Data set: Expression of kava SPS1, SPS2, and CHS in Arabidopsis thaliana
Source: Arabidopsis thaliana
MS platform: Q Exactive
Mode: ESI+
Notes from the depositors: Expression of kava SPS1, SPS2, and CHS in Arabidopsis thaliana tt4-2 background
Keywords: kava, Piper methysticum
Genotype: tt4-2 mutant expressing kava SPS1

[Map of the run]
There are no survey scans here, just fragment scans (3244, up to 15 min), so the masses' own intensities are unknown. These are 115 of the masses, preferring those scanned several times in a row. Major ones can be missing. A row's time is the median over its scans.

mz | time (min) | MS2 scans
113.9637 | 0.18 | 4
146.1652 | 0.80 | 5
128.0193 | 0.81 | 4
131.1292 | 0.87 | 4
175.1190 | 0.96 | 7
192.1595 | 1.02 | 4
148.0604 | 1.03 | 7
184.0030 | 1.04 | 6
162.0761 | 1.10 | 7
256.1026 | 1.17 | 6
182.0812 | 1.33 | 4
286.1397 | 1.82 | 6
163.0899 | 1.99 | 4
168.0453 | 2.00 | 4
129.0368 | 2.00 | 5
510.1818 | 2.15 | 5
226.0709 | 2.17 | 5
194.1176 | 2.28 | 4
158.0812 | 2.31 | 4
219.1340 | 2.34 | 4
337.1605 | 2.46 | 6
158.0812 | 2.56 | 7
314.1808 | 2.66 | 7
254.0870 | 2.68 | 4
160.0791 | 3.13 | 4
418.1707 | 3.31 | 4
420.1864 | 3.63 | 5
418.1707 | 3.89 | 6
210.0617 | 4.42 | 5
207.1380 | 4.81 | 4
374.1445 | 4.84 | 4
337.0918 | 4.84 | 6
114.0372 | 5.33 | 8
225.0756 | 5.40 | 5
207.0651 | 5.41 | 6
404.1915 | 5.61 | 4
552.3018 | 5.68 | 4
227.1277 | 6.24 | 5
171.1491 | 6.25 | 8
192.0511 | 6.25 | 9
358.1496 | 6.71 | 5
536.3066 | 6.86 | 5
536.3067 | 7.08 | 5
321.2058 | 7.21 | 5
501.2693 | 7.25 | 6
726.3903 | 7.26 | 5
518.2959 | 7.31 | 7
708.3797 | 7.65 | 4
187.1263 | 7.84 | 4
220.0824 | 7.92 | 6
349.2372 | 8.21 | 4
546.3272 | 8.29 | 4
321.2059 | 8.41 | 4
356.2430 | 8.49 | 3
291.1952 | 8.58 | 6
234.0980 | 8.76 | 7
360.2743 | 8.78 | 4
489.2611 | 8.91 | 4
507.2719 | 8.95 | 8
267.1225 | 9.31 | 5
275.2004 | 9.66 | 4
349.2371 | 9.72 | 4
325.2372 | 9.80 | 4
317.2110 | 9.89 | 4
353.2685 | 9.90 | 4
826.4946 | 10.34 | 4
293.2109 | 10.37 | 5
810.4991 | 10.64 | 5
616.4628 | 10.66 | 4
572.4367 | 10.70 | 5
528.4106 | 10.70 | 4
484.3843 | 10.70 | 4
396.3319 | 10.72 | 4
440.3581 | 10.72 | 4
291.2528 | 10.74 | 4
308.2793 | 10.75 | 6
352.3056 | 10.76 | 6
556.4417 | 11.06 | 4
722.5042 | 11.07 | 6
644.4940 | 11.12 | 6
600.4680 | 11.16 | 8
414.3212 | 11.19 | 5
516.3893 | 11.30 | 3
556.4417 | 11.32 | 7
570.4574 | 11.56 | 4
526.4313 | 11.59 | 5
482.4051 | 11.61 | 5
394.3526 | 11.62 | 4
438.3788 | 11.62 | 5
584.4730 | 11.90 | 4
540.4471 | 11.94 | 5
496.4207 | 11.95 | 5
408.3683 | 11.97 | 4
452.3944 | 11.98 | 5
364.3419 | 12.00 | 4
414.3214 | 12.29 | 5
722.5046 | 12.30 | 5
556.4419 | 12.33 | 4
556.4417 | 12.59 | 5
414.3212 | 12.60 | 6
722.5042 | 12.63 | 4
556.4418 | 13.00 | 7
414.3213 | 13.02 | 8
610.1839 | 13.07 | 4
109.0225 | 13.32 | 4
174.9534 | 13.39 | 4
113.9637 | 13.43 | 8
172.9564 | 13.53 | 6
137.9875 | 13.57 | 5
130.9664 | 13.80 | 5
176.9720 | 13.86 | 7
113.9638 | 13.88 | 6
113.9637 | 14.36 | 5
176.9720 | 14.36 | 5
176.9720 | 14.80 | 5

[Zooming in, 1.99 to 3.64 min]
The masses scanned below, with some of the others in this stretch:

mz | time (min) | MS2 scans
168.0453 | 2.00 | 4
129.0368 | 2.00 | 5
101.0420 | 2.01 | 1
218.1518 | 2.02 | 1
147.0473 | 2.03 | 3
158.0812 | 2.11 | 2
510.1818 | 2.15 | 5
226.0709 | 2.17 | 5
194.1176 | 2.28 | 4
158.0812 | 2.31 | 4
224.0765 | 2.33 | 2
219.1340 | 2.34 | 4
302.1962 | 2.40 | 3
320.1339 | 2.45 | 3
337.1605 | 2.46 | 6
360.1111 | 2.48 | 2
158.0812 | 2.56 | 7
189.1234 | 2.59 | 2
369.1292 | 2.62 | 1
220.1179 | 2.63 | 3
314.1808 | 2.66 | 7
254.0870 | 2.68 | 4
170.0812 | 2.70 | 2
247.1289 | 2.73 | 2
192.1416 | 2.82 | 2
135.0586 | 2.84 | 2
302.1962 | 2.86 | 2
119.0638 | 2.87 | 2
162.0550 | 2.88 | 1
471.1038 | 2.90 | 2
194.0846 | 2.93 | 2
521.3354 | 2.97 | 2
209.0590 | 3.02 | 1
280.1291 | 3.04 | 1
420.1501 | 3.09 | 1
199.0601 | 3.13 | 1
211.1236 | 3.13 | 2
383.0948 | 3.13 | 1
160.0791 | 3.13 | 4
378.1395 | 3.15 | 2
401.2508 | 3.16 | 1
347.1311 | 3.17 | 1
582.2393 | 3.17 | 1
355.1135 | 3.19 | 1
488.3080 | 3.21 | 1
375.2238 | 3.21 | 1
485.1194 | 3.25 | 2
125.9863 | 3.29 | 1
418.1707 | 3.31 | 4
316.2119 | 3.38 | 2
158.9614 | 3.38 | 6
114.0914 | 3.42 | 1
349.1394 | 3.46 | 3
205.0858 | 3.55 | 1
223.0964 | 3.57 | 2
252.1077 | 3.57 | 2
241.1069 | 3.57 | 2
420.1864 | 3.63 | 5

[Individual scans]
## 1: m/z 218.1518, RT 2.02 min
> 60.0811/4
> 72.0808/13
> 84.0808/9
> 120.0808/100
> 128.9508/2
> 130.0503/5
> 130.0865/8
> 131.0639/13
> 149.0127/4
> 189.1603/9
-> By mass alone: 130.0865 C6H12NO2+, 130.0503 C5H8NO3+, 84.0808 C5H10N+, 72.0808 C4H10N+. Formula: undetermined. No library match.

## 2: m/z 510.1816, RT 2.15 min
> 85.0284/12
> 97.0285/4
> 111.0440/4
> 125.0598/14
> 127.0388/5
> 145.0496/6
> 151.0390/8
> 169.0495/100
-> Tentatively COc1cc(C(=O)OC2OC(CO)C(O)C(O)C2O)ccc1OC1OC(CO)C(O)C(O)C1O or a related isomer (C20H28O14, [M+NH4]+). Confidence 0.51.
Assigned peaks:
m/z 85.0284 C4H5O2+
m/z 111.0440 C6H7O2+
m/z 125.0598 C7H9O2+
m/z 127.0388 C6H7O3+
m/z 145.0496 C6H9O4+
m/z 151.0390 C8H7O3+
m/z 169.0495 C8H9O4+

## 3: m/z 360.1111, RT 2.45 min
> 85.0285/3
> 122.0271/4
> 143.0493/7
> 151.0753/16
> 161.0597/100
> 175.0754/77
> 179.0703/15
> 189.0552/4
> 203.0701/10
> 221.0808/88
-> Candidate ion formulas, none certain: C15H22NO7S+, score 0.83; C18H19ClN3O3+, score 0.17. Under C15H22NO7S+: fragment formulas: 221.0808 C12H13O4+, 203.0701 C12H11O3+, 179.0703 C10H11O3+, 175.0754 C11H11O2+, 161.0597 C10H9O2+, 151.0753 C9H11O2+, 143.0493 C10H7O+, 122.0271 C3H8NO2S+. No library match.

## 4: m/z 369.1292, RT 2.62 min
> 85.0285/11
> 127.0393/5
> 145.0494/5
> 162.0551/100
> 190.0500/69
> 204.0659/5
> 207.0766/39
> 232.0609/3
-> C16H21N2O8+; most likely C16H20N2O8 as [M+H]+. No structure assigned. Confidence 0.71.
Assigned peaks:
m/z 85.0285 C4H5O2+
m/z 127.0393 C6H7O3+
m/z 145.0494 C6H9O4+
m/z 162.0551 C9H8NO2+
m/z 190.0500 C10H8NO3+ (C6H13NO5 lost)
m/z 204.0659 C11H10NO3+ (C5H11NO5 lost)
m/z 207.0766 C10H11N2O3+ (C6H10O5 lost)

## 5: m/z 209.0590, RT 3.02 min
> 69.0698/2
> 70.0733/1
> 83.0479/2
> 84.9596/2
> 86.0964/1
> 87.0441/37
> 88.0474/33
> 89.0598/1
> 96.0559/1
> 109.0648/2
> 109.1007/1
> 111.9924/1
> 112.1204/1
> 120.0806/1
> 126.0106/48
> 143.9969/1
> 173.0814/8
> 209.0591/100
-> Mass differences fit HCl to 173.0814. By mass alone: 173.0814 C8H13O4+, 87.0441 C4H7O2+. Formula: undetermined. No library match.

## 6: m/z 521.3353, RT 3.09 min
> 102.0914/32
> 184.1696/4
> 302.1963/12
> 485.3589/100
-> Mass differences fit HCl to 485.3589. By mass alone: 102.0914 C5H12NO+. Formula: undetermined. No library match.

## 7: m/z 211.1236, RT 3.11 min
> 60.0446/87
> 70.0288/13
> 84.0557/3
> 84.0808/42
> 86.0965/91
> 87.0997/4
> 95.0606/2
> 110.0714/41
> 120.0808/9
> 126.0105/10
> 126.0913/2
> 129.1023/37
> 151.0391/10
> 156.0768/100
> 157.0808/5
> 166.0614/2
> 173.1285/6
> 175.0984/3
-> By mass alone: 86.0965 C5H12N+, 60.0446 C2H6NO+. Possible markers: 86.0965 (leucine or isoleucine immonium). Formula: undetermined. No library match.

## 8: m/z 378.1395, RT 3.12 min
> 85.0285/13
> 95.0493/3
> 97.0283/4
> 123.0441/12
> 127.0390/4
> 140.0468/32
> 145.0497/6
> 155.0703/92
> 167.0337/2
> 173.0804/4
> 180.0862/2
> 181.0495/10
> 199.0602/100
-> [M+NH4]+ of C15H20O10: Glucosyringic acid, COc1cc(C(=O)O)cc(OC)c1OC1OC(CO)C(O)C(O)C1O, or an isomer much like it. Confidence 0.94.
Ranked candidates for C15H20O10 [M+NH4]+:
Glucosyringic acid, COc1cc(C(=O)O)cc(OC)c1OC1OC(CO)C(O)C(O)C1O: 0.40
Benzoic acid + 1O, 2MeO, O-Hex, COc1cc(C(=O)OC2OC(CO)C(O)C(O)C2O)cc(OC)c1O: 0.12
not listed: 0.48
Assigned peaks:
m/z 85.0285 C4H5O2+
m/z 123.0441 C7H7O2+
m/z 140.0468 C7H8O3+•
m/z 145.0497 C6H9O4+
m/z 155.0703 C8H11O3+
m/z 181.0495 C9H9O4+ (C6H15NO6 lost)
m/z 199.0602 C9H11O5+ (C6H13NO5 lost)

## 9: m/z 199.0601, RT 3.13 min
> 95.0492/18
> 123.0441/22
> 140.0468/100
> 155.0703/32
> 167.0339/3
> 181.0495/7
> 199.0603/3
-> C9H10O5, seen as [M+H]+. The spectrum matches Syringic acid, COc1cc(C(=O)O)cc(OC)c1O (MSI level 2).
Assigned peaks:
m/z 95.0492 C6H7O+ (C3H4O4 lost)
m/z 123.0441 C7H7O2+ (C2H4O3 lost)
m/z 140.0468 C7H8O3+•
m/z 155.0703 C8H11O3+ (CO2 lost)
m/z 167.0339 C8H7O4+ (CH4O lost)
m/z 181.0495 C9H9O4+ (H2O lost)
m/z 199.0603 C9H11O5+ (precursor)

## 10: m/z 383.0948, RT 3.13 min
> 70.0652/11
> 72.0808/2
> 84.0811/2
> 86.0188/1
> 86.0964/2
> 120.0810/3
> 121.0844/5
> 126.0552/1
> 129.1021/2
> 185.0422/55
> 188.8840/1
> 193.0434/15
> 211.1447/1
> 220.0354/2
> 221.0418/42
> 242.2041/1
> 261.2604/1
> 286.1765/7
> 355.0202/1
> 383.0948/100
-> Appears at about the same time as scan 8, and together they fit one molecule, C15H20O10, as [M+NH4]+ there and [M+Na]+ here. From this scan alone: Mass differences fit C6H10O5 to 221.0418. By mass alone: 70.0652 C4H8N+. Possible markers: 70.0652 (proline immonium). Formula: undetermined. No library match.

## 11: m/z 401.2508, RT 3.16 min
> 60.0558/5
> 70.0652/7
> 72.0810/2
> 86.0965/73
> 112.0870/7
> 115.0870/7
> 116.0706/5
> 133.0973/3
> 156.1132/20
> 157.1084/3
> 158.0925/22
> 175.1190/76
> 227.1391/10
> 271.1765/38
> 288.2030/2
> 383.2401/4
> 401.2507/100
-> C17H33N6O5+; most likely C17H32N6O5 as [M+H]+. No structure assigned. Confidence 0.99.
Assigned peaks:
m/z 70.0652 C4H8N+
m/z 86.0965 C5H12N+
m/z 112.0870 C5H10N3+
m/z 115.0870 C5H11N2O+
m/z 116.0706 C5H10NO2+
m/z 156.1132 C7H14N3O+
m/z 158.0925 C6H12N3O2+
m/z 175.1190 C6H15N4O2+
m/z 227.1391 C11H19N2O3+ (C6H14N4O2 lost)
m/z 271.1765 C12H23N4O3+ (C5H10N2O2 lost)
m/z 383.2401 C17H31N6O4+ (H2O lost)
m/z 401.2507 C17H33N6O5+ (precursor)

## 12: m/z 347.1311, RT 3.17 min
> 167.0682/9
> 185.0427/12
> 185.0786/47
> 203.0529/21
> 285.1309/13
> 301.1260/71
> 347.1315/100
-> C13H24NaO9+; most likely C13H24O9 as [M+Na]+. No structure assigned. Confidence 0.98.
Ranked candidates for C13H24O9 [M+Na]+:
O=C(O)C(O)CCCCCOC1OC(CO)C(O)C(O)C1O (in silico): 0.11
not listed: 0.89
Assigned peaks:
m/z 167.0682 C7H12NaO3+ (C6H12O6 lost)
m/z 185.0427 C6H10NaO5+ (C7H14O4 lost)
m/z 185.0786 C7H14NaO4+ (C6H10O5 lost)
m/z 203.0529 C6H12NaO6+ (C7H12O3 lost)
m/z 285.1309 C12H22NaO6+ (CH2O3 lost)
m/z 301.1260 C12H22NaO7+ (CH2O2 lost)
m/z 347.1315 C13H24NaO9+ (precursor)

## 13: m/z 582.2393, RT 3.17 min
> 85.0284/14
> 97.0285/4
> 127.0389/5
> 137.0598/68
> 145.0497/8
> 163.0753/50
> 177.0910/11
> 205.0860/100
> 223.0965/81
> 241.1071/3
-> C24H40NO15+; most likely C24H36O15 as [M+NH4]+. No structure assigned. Confidence 0.99.
Assigned peaks:
m/z 85.0284 C4H5O2+
m/z 127.0389 C6H7O3+
m/z 137.0598 C8H9O2+
m/z 145.0497 C6H9O4+
m/z 163.0753 C10H11O2+
m/z 177.0910 C11H13O2+
m/z 205.0860 C12H13O3+
m/z 223.0965 C12H15O4+

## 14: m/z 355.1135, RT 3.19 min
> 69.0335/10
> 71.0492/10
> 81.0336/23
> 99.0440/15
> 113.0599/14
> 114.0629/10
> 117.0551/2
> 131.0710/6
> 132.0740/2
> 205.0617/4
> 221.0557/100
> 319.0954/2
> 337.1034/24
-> C15H19N2O8+; most likely C15H18N2O8 as [M+H]+. No structure assigned. Confidence 0.87. Class: Diazanaphthalenes.
Assigned peaks:
m/z 69.0335 C4H5O+
m/z 71.0492 C4H7O+
m/z 81.0336 C5H5O+
m/z 99.0440 C5H7O2+
m/z 113.0599 C6H9O2+
m/z 131.0710 C6H11O3+
m/z 221.0557 C10H9N2O4+ (C5H10O4 lost)
m/z 337.1034 C15H17N2O7+ (H2O lost)

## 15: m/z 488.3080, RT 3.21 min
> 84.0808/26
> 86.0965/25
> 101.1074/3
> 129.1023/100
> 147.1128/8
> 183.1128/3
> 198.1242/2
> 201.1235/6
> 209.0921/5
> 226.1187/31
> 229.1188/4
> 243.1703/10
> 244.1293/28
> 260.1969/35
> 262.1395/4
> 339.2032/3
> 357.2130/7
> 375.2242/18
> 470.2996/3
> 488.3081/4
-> C22H42N5O7+; most likely C22H41N5O7 as [M+H]+. No structure assigned. Confidence 1.00.
Assigned peaks:
m/z 84.0808 C5H10N+
m/z 86.0965 C5H12N+
m/z 129.1023 C6H13N2O+
m/z 147.1128 C6H15N2O2+
m/z 201.1235 C9H17N2O3+
m/z 209.0921 C10H13N2O3+
m/z 226.1187 C10H16N3O3+
m/z 229.1188 C10H17N2O4+
m/z 243.1703 C12H23N2O3+
m/z 244.1293 C10H18N3O4+
m/z 260.1969 C12H26N3O3+
m/z 357.2130 C16H29N4O5+ (C6H13NO2 lost)
m/z 375.2242 C16H31N4O6+ (C6H11NO lost)
m/z 488.3081 C22H42N5O7+ (precursor)

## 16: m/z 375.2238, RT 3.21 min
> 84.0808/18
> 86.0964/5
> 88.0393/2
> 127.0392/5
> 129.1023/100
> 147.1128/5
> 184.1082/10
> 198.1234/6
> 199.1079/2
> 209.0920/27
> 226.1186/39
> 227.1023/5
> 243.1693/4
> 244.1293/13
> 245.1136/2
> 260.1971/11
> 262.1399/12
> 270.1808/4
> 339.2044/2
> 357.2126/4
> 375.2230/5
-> Composition C16H31N4O6+; not identified further. Confidence 0.99. Class: Polypeptides.
Assigned peaks:
m/z 84.0808 C5H10N+
m/z 86.0964 C5H12N+
m/z 127.0392 C6H7O3+
m/z 129.1023 C6H13N2O+
m/z 147.1128 C6H15N2O2+
m/z 184.1082 C8H14N3O2+ (C8H17NO4 lost)
m/z 198.1234 C9H16N3O2+ (C7H15NO4 lost)
m/z 226.1186 C10H16N3O3+ (C6H15NO3 lost)
m/z 227.1023 C10H15N2O4+ (C6H16N2O2 lost)
m/z 244.1293 C10H18N3O4+ (C6H13NO2 lost)
m/z 260.1971 C12H26N3O3+ (C4H5NO3 lost)
m/z 262.1399 C10H20N3O5+ (C6H11NO lost)
m/z 270.1808 C13H24N3O3+ (C3H7NO3 lost)
m/z 357.2126 C16H29N4O5+ (H2O lost)
m/z 375.2230 C16H31N4O6+ (precursor)

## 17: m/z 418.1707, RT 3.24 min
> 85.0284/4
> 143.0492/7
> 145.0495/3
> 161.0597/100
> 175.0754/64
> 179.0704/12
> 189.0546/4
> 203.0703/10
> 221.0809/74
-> C18H28NO10+; most likely C18H24O10 as [M+NH4]+. No structure assigned. Confidence 0.98.
Assigned peaks:
m/z 85.0284 C4H5O2+
m/z 143.0492 C10H7O+
m/z 161.0597 C10H9O2+
m/z 175.0754 C11H11O2+
m/z 179.0704 C10H11O3+
m/z 203.0703 C12H11O3+
m/z 221.0809 C12H13O4+ (C6H15NO6 lost)

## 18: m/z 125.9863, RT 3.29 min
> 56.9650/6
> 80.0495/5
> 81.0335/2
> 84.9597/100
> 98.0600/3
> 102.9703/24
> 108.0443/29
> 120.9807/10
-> Reads as calcium adduct ion (CaC3H4NO2+). Confidence 0.65.

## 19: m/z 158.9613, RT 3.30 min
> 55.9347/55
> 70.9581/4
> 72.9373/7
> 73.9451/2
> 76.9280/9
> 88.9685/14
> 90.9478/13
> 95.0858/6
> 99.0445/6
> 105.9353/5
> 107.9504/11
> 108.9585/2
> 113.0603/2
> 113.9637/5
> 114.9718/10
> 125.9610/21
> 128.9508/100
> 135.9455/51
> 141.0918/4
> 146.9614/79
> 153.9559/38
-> Likely salt cluster ion. Confidence 0.80.

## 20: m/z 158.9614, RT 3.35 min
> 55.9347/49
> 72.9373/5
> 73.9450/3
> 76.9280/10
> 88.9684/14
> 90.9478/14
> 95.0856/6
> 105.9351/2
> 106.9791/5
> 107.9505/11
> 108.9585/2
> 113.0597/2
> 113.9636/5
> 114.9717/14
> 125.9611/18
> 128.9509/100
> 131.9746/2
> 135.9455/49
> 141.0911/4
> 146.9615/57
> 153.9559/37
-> Likely salt cluster ion. Confidence 0.80.

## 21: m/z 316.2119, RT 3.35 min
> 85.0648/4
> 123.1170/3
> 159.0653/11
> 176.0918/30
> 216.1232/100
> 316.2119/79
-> Tentatively COC(=O)CCC(=O)OCCN1C(C)(C)CC(O)CC1(C)C (C16H29NO5, [M+H]+). Confidence 0.66.
Ranked candidates for C16H29NO5 [M+H]+:
COC(=O)CCC(=O)OCCN1C(C)(C)CC(O)CC1(C)C: 0.66
C=C(CC(=O)OC)OOCCN1C(C)(C)CC(O)CC1(C)C: 0.06
COC(=O)CCC(=O)OCCN1C(C)(C)CCC(O)C1(C)C: 0.03
not listed: 0.25
Assigned peaks:
m/z 159.0653 C7H11O4+ (C9H19NO lost)
m/z 176.0918 C7H14NO4+ (C9H16O lost)
m/z 216.1232 C10H18NO4+ (C6H12O lost)
m/z 316.2119 C16H30NO5+ (precursor)

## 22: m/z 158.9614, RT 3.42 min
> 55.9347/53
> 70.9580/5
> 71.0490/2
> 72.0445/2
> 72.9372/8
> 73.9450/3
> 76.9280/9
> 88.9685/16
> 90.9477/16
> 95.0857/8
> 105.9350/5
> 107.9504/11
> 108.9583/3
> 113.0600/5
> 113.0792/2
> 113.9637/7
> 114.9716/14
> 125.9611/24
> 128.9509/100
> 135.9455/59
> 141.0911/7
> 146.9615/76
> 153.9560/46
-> Likely salt cluster ion. Confidence 0.80.

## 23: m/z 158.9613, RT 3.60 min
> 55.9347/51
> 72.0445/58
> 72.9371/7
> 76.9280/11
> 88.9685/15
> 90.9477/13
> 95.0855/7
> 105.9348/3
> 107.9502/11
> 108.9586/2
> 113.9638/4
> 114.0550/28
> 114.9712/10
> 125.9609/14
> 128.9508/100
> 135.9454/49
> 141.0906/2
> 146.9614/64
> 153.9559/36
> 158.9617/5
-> Likely salt cluster ion. Confidence 0.97.

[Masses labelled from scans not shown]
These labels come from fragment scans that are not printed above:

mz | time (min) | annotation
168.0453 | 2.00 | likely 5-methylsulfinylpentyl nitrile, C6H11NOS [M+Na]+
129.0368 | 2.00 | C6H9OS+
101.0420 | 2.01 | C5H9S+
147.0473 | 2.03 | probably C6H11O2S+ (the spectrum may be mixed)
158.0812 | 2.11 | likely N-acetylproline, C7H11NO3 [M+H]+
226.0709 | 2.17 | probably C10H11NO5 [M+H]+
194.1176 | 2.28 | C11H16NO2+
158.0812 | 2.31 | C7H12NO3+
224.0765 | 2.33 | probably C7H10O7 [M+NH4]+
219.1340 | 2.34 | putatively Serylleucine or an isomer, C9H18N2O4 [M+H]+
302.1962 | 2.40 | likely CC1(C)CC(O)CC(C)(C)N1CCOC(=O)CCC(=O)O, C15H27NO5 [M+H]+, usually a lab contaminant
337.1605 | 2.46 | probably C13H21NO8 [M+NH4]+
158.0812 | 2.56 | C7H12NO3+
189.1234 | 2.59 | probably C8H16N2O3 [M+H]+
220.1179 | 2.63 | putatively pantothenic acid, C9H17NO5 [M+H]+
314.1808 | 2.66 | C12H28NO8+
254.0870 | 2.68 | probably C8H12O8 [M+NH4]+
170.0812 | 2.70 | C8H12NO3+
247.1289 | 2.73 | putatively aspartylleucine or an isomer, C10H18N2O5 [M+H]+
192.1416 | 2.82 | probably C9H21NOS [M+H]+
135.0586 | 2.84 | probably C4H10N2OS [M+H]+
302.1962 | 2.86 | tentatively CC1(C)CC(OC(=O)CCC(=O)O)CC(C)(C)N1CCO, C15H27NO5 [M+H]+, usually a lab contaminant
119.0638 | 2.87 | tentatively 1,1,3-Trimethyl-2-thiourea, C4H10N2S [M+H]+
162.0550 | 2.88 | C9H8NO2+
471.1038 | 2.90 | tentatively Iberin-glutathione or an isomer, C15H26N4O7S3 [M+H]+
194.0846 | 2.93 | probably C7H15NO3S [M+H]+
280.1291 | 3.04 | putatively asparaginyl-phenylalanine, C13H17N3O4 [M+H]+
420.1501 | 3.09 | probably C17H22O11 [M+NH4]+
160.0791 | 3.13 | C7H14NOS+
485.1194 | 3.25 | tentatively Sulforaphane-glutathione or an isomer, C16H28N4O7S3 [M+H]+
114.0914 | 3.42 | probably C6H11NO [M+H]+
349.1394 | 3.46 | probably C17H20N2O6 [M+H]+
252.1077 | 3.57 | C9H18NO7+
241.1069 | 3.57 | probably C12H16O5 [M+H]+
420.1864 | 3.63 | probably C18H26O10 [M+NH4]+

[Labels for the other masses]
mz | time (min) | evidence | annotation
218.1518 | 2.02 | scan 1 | unlabelled
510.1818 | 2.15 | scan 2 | tentatively COc1cc(C(=O)OC2OC(CO)C(O)C(O)C2O)ccc1OC1OC(CO)C(O)C(O)C1O or an isomer, C20H28O14 [M+NH4]+
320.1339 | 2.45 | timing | probably [M+H]+ of the molecule that gives 337.1605 (C13H21NO8)
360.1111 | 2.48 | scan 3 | unlabelled
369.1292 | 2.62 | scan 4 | probably C16H20N2O8 [M+H]+
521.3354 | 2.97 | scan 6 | unlabelled
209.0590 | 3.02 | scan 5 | unlabelled
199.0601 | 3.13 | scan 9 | putatively Syringic acid, C9H10O5 [M+H]+
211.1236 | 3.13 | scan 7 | unlabelled
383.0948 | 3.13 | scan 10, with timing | probably [M+Na]+ of the molecule that gives 378.1395 (Glucosyringic acid or an isomer)
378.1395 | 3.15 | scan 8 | Glucosyringic acid or an isomer, C15H20O10 [M+NH4]+
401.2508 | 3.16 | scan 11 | probably C17H32N6O5 [M+H]+
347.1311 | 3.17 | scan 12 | probably C13H24O9 [M+Na]+
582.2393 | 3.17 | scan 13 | probably C24H36O15 [M+NH4]+
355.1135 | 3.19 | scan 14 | probably C15H18N2O8 [M+H]+
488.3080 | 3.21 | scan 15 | probably C22H41N5O7 [M+H]+
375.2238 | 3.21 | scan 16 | C16H31N4O6+
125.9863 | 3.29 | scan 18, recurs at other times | probably a calcium adduct ion (perhaps background, or a peak's tail)
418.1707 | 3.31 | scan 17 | probably C18H24O10 [M+NH4]+
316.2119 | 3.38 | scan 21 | tentatively COC(=O)CCC(=O)OCCN1C(C)(C)CC(O)CC1(C)C, C16H29NO5 [M+H]+, usually a lab contaminant
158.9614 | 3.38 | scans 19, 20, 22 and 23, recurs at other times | probably a salt cluster ion (perhaps background, or a peak's tail)
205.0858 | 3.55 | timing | probably [M+H-2H2O]+ of the molecule that gives 241.1069 (C12H16O5)
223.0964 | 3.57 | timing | probably [M+H-H2O]+ of the molecule that gives 241.1069 (C12H16O5)

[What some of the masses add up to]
- At 2.46 min, 2 masses probably come from one molecule, C13H21NO8: 337.1605 [M+NH4]+ and 320.1339 [M+H]+.
- At 3.15 min, 2 masses probably come from one molecule, Glucosyringic acid or an isomer (C15H20O10): 378.1395 [M+NH4]+ and 383.0948 [M+Na]+.
- At 3.57 min, 3 masses probably come from one molecule, C12H16O5: 241.1069 [M+H]+, 223.0964 [M+H-H2O]+ and 205.0858 [M+H-2H2O]+.